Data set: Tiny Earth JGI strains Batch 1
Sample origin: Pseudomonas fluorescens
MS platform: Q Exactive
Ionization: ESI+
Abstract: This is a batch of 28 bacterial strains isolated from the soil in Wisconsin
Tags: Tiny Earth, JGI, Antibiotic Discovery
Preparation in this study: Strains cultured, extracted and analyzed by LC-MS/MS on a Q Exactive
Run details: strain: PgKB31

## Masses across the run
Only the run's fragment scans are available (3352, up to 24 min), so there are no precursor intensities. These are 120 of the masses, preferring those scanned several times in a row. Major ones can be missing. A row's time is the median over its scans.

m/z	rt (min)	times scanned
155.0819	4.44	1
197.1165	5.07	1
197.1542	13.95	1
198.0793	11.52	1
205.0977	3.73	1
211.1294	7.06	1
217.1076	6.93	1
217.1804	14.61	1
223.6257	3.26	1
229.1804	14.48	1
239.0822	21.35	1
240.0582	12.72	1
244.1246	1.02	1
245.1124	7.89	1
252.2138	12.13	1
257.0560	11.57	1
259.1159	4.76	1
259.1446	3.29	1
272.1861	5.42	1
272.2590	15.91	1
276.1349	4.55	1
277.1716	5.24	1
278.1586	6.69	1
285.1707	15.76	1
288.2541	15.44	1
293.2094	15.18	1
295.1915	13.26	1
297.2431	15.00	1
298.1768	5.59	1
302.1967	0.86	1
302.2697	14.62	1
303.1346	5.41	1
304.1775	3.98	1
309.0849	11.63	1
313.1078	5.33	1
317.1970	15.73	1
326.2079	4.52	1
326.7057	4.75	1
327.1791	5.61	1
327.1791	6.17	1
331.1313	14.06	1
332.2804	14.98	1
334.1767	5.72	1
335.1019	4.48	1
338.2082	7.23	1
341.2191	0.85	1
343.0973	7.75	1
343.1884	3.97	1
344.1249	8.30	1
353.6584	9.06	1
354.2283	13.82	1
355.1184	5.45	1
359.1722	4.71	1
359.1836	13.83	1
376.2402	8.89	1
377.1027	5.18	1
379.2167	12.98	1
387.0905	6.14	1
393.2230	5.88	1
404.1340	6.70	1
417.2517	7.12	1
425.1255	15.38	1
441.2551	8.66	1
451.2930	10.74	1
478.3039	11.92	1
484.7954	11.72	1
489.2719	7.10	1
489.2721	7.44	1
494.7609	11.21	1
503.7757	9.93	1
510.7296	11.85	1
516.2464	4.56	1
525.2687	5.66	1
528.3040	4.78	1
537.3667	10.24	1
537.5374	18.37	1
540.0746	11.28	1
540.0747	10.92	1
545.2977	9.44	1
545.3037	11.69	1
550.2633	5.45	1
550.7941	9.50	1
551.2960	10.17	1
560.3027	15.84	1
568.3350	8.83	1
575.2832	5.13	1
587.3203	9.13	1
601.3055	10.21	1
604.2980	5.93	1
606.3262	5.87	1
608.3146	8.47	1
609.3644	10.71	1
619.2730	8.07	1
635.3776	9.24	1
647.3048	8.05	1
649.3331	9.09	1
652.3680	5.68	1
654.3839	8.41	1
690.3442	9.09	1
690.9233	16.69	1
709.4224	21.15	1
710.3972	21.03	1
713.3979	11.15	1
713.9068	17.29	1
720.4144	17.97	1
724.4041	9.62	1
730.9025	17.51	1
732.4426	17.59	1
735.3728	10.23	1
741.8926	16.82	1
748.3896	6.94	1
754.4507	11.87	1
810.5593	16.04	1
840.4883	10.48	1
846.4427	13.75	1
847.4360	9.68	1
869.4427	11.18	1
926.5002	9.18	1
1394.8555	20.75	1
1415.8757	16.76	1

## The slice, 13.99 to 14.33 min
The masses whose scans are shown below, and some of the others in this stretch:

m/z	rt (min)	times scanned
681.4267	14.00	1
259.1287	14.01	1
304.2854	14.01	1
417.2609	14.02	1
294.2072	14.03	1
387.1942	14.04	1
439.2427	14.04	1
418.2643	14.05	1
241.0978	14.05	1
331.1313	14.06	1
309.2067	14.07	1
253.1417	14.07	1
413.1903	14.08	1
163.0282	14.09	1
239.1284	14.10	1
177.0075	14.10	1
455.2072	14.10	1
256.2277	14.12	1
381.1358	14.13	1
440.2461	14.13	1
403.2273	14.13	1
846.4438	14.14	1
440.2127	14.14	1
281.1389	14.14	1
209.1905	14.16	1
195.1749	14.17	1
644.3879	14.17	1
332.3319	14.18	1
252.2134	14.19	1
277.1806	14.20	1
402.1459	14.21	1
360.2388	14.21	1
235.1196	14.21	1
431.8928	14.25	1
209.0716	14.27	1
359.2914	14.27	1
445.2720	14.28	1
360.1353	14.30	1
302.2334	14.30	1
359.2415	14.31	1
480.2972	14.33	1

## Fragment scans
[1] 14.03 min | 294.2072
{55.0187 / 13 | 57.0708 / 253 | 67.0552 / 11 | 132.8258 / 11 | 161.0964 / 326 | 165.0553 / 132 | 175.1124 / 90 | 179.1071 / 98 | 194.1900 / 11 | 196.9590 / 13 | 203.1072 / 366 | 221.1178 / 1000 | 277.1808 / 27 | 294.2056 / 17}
Composition C17H28NO3+; not identified further. Likely class: Benzene and substituted derivatives.
Peak assignments: m/z 294.2056 C17H28NO3+ (precursor); m/z 221.1178 C13H17O3+; m/z 179.1071 C11H15O2+; m/z 175.1124 C12H15O+; m/z 165.0553 C9H9O3+; m/z 161.0964 C11H13O+; m/z 57.0708 C4H9+

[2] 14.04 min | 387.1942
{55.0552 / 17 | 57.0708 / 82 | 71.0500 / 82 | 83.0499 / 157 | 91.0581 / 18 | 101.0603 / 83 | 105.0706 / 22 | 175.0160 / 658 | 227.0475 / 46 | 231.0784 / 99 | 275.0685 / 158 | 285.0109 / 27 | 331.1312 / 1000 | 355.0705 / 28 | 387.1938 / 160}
Tentative composition C21H27N2O5+.

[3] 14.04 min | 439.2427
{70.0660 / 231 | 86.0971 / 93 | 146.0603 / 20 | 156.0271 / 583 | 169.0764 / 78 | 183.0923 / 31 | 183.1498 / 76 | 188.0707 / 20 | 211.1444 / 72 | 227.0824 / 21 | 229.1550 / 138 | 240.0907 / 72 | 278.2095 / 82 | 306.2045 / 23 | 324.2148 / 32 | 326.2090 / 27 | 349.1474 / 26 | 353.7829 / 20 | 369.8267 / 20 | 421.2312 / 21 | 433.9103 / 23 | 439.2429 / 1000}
Tentative composition C20H36N2NaO7+.
Peak assignments: m/z 439.2429 C20H36N2NaO7+ (precursor); m/z 324.2148 C16H31NNaO4+; m/z 278.2095 C15H29NNaO2+; m/z 229.1550 C11H21N2O3+; m/z 211.1444 C11H19N2O2+; m/z 183.1498 C10H19N2O+; m/z 183.0923 C12H11N2+; m/z 169.0764 C11H9N2+; m/z 156.0271 C4H7NNaO4+; m/z 86.0971 C5H12N+; m/z 70.0660 C4H8N+

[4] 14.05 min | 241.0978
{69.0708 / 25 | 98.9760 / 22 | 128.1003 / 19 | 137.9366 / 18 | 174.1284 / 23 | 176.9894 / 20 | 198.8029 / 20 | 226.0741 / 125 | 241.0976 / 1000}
Tentative composition C14H13N2O2+.

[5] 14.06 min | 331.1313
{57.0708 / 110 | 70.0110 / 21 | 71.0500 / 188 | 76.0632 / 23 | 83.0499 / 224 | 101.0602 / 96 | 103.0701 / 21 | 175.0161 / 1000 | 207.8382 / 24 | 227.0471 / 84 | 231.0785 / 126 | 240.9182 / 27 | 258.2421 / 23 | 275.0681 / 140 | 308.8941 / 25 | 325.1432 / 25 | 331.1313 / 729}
Neutral losses: C4H8 to 275.0681. Ranked ion formulas (unconfirmed): C15H24O6P+, score 0.55; C20H20NaO3+, score 0.22. The first would be C15H23O6P as [M+H]+. Assuming C15H24O6P+: assigned ions: 275.0681 C11H16O6P+, 231.0785 C10H16O4P+, 227.0471 C10H12O4P+, 175.0161 C6H8O4P+, 101.0602 C5H9O2+, 83.0499 C5H7O+, 71.0500 C4H7O+, 57.0708 C4H9+. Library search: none.

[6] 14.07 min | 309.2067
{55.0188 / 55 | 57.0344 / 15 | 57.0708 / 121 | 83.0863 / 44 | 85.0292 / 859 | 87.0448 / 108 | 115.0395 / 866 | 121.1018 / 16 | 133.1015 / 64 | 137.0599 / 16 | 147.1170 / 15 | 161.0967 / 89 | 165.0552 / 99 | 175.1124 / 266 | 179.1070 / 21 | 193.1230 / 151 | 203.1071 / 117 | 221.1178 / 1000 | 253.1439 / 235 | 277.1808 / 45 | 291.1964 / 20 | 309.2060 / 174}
Composition C18H29O4+; not identified further.
Peak assignments: m/z 309.2060 C18H29O4+ (precursor); m/z 277.1808 C17H25O3+; m/z 253.1439 C14H21O4+; m/z 221.1178 C13H17O3+; m/z 193.1230 C12H17O2+; m/z 175.1124 C12H15O+; m/z 165.0552 C9H9O3+; m/z 161.0967 C11H13O+; m/z 133.1015 C10H13+; m/z 115.0395 C5H7O3+; m/z 87.0448 C4H7O2+; m/z 85.0292 C4H5O2+; m/z 83.0863 C6H11+; m/z 57.0708 C4H9+; m/z 55.0188 C3H3O+

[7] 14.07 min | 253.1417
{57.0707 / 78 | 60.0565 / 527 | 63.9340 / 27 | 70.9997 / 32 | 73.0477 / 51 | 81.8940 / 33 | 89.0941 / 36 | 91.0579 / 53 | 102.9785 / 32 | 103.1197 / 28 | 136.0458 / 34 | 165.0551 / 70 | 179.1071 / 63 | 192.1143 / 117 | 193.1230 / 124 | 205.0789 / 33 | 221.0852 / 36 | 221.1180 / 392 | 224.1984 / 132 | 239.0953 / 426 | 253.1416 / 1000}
Tentative composition C12H22NaO4+. This ion alone may not settle the call.

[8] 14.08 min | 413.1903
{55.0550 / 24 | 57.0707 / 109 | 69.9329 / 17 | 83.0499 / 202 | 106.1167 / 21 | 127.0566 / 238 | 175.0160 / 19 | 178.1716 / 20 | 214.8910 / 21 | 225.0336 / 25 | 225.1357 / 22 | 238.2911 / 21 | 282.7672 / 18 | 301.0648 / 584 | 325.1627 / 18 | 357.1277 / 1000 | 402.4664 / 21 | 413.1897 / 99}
Neutral losses: C4H8 to 357.1277. Small ions: 83.0499 C5H7O+. Formula: undetermined. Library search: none.

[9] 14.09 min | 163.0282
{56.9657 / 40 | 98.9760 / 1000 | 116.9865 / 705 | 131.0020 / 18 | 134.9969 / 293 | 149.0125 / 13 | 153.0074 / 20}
Likely inorganic or metal-containing ion.

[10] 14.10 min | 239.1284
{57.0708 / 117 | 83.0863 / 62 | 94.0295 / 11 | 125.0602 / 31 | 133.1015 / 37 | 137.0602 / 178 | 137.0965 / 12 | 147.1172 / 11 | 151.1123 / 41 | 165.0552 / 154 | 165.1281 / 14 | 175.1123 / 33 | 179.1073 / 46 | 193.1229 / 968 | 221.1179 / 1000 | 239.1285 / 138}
Ion C13H19O4+, likely [M+H]+ of C13H18O4; structure open.
Peak assignments: m/z 239.1285 C13H19O4+ (precursor); m/z 221.1179 C13H17O3+; m/z 193.1229 C12H17O2+; m/z 179.1073 C11H15O2+; m/z 165.0552 C9H9O3+; m/z 151.1123 C10H15O+; m/z 137.0602 C8H9O2+; m/z 83.0863 C6H11+; m/z 57.0708 C4H9+

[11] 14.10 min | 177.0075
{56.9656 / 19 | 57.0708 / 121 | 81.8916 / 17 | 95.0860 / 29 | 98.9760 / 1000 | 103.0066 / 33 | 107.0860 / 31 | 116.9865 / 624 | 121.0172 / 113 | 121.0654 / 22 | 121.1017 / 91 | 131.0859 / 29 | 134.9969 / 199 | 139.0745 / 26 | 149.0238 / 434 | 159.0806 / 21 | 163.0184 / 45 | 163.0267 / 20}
Probably not a sample metabolite as such: calcium adduct ion, CaC4H9O5+.

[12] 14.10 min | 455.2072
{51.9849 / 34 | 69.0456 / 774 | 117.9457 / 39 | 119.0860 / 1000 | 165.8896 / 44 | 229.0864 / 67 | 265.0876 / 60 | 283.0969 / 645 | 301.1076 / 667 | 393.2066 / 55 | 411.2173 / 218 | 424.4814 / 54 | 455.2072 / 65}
Neutral losses: CO2 to 411.2173. Small ions: 119.0860 C9H11+. Formula: undetermined. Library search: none.

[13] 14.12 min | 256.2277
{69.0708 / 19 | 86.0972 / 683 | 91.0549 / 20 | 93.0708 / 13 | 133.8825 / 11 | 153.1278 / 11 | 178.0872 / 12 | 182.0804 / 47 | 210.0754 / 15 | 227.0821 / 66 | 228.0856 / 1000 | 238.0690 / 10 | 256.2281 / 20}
Ion C15H30NO2+, likely [M+H]+ of C15H29NO2; structure open.

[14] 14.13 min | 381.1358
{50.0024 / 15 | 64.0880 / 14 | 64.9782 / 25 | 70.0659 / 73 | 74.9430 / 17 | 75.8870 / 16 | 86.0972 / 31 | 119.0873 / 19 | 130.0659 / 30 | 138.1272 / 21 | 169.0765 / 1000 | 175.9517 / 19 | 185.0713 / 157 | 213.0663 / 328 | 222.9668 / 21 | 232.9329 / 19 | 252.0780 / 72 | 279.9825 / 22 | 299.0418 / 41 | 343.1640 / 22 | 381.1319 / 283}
Tentative composition C23H17N4O2+.
Ranked candidates for C23H16N4O2 [M+H]+: Cc1onc(-c2ccccc2)c1-c1nnc2n1Cc1ccc(-c3ccoc3)cc1-2 5%; Cc1ccc(-c2cccc(C(=O)C(=O)c3cccc(-c4ccccn4)n3)n2)nc1 3%; Cc1cccc(-c2cccc(C(=O)C(=O)c3cccc(-c4ccccn4)n3)n2)n1 3%; none of these 89%
Peak assignments: m/z 381.1319 C23H17N4O2+ (precursor); m/z 252.0780 C14H10N3O2+; m/z 213.0663 C12H9N2O2+; m/z 185.0713 C11H9N2O+; m/z 169.0765 C11H9N2+

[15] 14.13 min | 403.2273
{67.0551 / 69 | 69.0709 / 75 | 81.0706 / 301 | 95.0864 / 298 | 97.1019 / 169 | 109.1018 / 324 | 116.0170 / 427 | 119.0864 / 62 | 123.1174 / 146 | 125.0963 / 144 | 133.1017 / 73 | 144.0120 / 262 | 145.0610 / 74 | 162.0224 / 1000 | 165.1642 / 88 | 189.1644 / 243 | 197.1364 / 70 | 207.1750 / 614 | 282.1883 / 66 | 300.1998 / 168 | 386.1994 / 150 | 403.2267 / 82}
Ion C19H35N2O5S+, likely [M+H]+ of C19H34N2O5S; structure open.
Peak assignments: m/z 403.2267 C19H35N2O5S+ (precursor); m/z 300.1998 C16H30NO2S+; m/z 207.1750 C14H23O+; m/z 197.1364 C12H21S+; m/z 189.1644 C14H21+; m/z 165.1642 C12H21+; m/z 162.0224 C5H8NO3S+; m/z 145.0610 C5H9N2O3+; m/z 144.0120 C5H6NO2S+; m/z 133.1017 C10H13+; m/z 125.0963 C8H13O+; m/z 123.1174 C9H15+; m/z 119.0864 C9H11+; m/z 116.0170 C4H6NOS+; m/z 109.1018 C8H13+; m/z 97.1019 C7H13+; m/z 95.0864 C7H11+; m/z 81.0706 C6H9+; m/z 69.0709 C5H9+; m/z 67.0551 C5H7+

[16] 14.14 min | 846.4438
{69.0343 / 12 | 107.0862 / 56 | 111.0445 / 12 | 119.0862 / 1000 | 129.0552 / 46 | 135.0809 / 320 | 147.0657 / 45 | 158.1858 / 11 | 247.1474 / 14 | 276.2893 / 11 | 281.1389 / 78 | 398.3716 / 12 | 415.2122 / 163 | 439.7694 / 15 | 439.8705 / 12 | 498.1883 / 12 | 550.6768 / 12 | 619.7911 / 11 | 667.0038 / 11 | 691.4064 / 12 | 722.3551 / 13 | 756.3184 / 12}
Small ions: 135.0809 C9H11O+, 119.0862 C9H11+, 107.0862 C8H11+. Formula: undetermined. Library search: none.

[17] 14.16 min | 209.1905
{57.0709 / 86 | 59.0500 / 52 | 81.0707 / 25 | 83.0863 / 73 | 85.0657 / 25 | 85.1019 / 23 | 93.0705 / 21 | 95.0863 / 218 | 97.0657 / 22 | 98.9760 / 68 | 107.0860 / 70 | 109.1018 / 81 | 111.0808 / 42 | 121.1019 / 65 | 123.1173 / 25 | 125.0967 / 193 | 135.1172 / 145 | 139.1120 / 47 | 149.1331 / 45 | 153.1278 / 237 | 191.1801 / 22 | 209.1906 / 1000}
Composition C14H25O+; not identified further.
Peak assignments: m/z 209.1906 C14H25O+ (precursor); m/z 191.1801 C14H23+; m/z 153.1278 C10H17O+; m/z 149.1331 C11H17+; m/z 139.1120 C9H15O+; m/z 135.1172 C10H15+; m/z 125.0967 C8H13O+; m/z 123.1173 C9H15+; m/z 121.1019 C9H13+; m/z 111.0808 C7H11O+; m/z 109.1018 C8H13+; m/z 107.0860 C8H11+; m/z 97.0657 C6H9O+; m/z 95.0863 C7H11+; m/z 93.0705 C7H9+; m/z 85.1019 C6H13+; m/z 85.0657 C5H9O+; m/z 83.0863 C6H11+; m/z 81.0707 C6H9+; m/z 59.0500 C3H7O+; m/z 57.0709 C4H9+

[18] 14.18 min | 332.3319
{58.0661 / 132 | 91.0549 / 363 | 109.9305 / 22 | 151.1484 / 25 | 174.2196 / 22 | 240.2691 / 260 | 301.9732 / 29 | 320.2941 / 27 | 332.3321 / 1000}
[M]+ of C23H42N: Benzyl-dimethyl-tetradecylammonium, CCCCCCCCCCCCCC[N+](C)(C)Cc1ccccc1, or an isomer much like it.
Peak assignments: m/z 332.3321 C23H42N+ (precursor); m/z 240.2691 C16H34N+; m/z 151.1484 C11H19+; m/z 91.0549 C7H7+; m/z 58.0661 C3H8N+

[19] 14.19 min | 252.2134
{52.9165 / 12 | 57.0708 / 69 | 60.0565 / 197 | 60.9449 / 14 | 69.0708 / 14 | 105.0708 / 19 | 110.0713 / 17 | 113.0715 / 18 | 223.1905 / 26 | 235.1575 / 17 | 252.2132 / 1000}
Formula: undetermined. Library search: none.

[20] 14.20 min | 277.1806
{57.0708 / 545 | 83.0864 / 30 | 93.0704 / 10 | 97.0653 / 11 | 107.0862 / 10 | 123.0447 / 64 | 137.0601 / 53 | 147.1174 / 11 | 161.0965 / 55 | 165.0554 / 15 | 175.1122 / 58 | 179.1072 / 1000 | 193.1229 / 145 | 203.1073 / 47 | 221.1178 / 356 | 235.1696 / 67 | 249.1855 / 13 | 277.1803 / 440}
Composition C17H25O3+; not identified further.
Peak assignments: m/z 277.1803 C17H25O3+ (precursor); m/z 235.1696 C15H23O2+; m/z 221.1178 C13H17O3+; m/z 203.1073 C13H15O2+; m/z 193.1229 C12H17O2+; m/z 179.1072 C11H15O2+; m/z 175.1122 C12H15O+; m/z 161.0965 C11H13O+; m/z 137.0601 C8H9O2+; m/z 123.0447 C7H7O2+; m/z 57.0708 C4H9+

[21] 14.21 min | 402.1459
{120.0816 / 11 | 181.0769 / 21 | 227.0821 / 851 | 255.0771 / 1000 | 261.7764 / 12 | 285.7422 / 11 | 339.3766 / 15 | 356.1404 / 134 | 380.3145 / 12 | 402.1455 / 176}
Likely CC(=O)c1nc(C(=O)NC(Cc2ccccc2)C(=O)O)cc2c1[nH]c1ccccc12 (C23H19N3O4, [M+H]+).
Ranked candidates for C23H19N3O4 [M+H]+: CC(=O)c1nc(C(=O)NC(Cc2ccccc2)C(=O)O)cc2c1[nH]c1ccccc12 77%; none of these 23%
Peak assignments: m/z 402.1455 C23H20N3O4+ (precursor); m/z 356.1404 C22H18N3O2+; m/z 255.0771 C14H11N2O3+; m/z 227.0821 C13H11N2O2+

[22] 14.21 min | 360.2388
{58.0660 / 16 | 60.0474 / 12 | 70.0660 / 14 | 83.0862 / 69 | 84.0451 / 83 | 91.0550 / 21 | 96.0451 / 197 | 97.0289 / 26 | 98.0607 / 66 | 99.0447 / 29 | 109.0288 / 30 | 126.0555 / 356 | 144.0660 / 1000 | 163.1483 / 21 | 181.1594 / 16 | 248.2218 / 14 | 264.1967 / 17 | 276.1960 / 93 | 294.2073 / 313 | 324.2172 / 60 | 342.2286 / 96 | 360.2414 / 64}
Composition C18H34NO6+; not identified further.
Peak assignments: m/z 360.2414 C18H34NO6+ (precursor); m/z 342.2286 C18H32NO5+; m/z 324.2172 C18H30NO4+; m/z 294.2073 C17H28NO3+; m/z 276.1960 C17H26NO2+; m/z 144.0660 C6H10NO3+; m/z 126.0555 C6H8NO2+; m/z 98.0607 C5H8NO+; m/z 96.0451 C5H6NO+; m/z 84.0451 C4H6NO+; m/z 83.0862 C6H11+

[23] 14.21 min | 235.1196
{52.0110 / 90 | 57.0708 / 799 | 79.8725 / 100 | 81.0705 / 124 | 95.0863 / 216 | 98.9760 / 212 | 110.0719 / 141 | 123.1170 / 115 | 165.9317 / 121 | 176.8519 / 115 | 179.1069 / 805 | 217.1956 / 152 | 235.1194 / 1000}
Tentative composition C11H15N4O2+. This spectrum alone may not be enough to confirm it.

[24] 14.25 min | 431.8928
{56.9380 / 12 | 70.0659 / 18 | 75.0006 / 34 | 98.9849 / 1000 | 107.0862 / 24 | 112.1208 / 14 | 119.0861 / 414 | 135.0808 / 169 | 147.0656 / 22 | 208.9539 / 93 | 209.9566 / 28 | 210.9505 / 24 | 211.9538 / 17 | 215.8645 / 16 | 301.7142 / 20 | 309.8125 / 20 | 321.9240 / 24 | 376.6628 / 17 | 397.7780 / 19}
Likely inorganic or metal-containing ion.

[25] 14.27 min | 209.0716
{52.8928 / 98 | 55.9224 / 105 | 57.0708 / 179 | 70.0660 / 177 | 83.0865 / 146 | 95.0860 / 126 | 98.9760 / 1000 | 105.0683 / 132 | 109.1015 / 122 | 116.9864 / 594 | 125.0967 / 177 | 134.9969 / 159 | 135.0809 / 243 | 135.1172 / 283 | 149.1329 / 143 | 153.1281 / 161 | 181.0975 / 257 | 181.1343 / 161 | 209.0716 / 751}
Small ions: 135.0809 C9H11O+, 109.1015 C8H13+, 95.0860 C7H11+. Formula: undetermined. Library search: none.

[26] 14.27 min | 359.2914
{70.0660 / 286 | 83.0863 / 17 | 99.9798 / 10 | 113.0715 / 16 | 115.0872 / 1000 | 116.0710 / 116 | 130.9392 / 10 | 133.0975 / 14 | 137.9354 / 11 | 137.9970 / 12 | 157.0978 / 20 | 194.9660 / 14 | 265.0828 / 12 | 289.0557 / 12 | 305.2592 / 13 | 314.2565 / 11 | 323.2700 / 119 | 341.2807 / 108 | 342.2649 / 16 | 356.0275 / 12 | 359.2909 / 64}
Likely 3-hydroxytetradecanoyl ornithine, CCCCCCCCCCCC(O)CC(=O)NC(CCCN)C(=O)O or a close isomer (C19H38N2O4, [M+H]+).
Peak assignments: m/z 359.2909 C19H39N2O4+ (precursor); m/z 341.2807 C19H37N2O3+; m/z 323.2700 C19H35N2O2+; m/z 116.0710 C5H10NO2+; m/z 115.0872 C5H11N2O+; m/z 70.0660 C4H8N+

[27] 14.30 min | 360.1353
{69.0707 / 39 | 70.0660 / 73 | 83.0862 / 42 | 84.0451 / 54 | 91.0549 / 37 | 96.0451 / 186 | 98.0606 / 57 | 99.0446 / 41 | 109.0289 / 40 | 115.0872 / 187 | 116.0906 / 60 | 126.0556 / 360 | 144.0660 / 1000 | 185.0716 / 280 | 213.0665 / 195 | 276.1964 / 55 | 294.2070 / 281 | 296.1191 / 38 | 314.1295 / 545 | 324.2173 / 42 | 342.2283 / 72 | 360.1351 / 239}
Composition C21H18N3O3+; not identified further.
Peak assignments: m/z 360.1351 C21H18N3O3+ (precursor); m/z 314.1295 C20H16N3O+; m/z 213.0665 C12H9N2O2+; m/z 185.0716 C11H9N2O+; m/z 144.0660 C6H10NO3+; m/z 126.0556 C6H8NO2+; m/z 109.0289 C6H5O2+; m/z 99.0446 C5H7O2+; m/z 98.0606 C5H8NO+; m/z 96.0451 C5H6NO+; m/z 84.0451 C4H6NO+; m/z 70.0660 C4H8N+

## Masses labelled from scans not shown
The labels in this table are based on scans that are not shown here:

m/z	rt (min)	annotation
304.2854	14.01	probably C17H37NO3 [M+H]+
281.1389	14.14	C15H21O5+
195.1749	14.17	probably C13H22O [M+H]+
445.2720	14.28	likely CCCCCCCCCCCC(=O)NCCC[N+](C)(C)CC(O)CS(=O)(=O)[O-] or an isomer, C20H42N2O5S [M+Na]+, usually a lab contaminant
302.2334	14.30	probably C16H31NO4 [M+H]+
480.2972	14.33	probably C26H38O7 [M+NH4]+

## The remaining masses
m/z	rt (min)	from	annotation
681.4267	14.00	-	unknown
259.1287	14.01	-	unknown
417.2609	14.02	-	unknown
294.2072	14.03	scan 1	C17H28NO3+
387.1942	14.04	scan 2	tentatively C21H27N2O5+
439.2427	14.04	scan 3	tentatively C20H36N2NaO7+
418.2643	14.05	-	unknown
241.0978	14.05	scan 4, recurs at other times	tentatively C14H13N2O2+ (perhaps background, or a peak's tail)
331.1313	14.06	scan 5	unknown
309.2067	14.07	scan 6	C18H29O4+
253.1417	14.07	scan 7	tentatively C12H22NaO4+
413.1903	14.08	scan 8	unknown
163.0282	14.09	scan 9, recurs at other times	probably an inorganic or metal-containing ion (perhaps background, or a peak's tail)
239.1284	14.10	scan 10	probably C13H18O4 [M+H]+
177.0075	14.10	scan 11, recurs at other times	probably a calcium adduct ion (perhaps background, or a peak's tail)
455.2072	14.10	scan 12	unknown
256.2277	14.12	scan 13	probably C15H29NO2 [M+H]+
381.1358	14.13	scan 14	tentatively C23H17N4O2+
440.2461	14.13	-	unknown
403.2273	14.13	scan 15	probably C19H34N2O5S [M+H]+
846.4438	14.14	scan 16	unknown
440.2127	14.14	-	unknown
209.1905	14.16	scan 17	C14H25O+
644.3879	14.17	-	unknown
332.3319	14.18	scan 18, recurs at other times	Benzyl-dimethyl-tetradecylammonium or an isomer, C23H42N [M]+, usually a lab contaminant (perhaps background, or a peak's tail)
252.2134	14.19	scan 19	unknown
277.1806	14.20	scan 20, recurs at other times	C17H25O3+ (perhaps background, or a peak's tail)
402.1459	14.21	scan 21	likely CC(=O)c1nc(C(=O)NC(Cc2ccccc2)C(=O)O)cc2c1[nH]c1ccccc12, C23H19N3O4 [M+H]+
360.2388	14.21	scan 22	C18H34NO6+
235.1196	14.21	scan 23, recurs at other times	tentatively C11H15N4O2+ (perhaps background, or a peak's tail)
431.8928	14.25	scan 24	probably an inorganic or metal-containing ion
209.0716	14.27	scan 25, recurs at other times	unknown (perhaps background, or a peak's tail)
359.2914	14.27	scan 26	likely 3-hydroxytetradecanoyl ornithine or an isomer, C19H38N2O4 [M+H]+
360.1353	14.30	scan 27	C21H18N3O3+
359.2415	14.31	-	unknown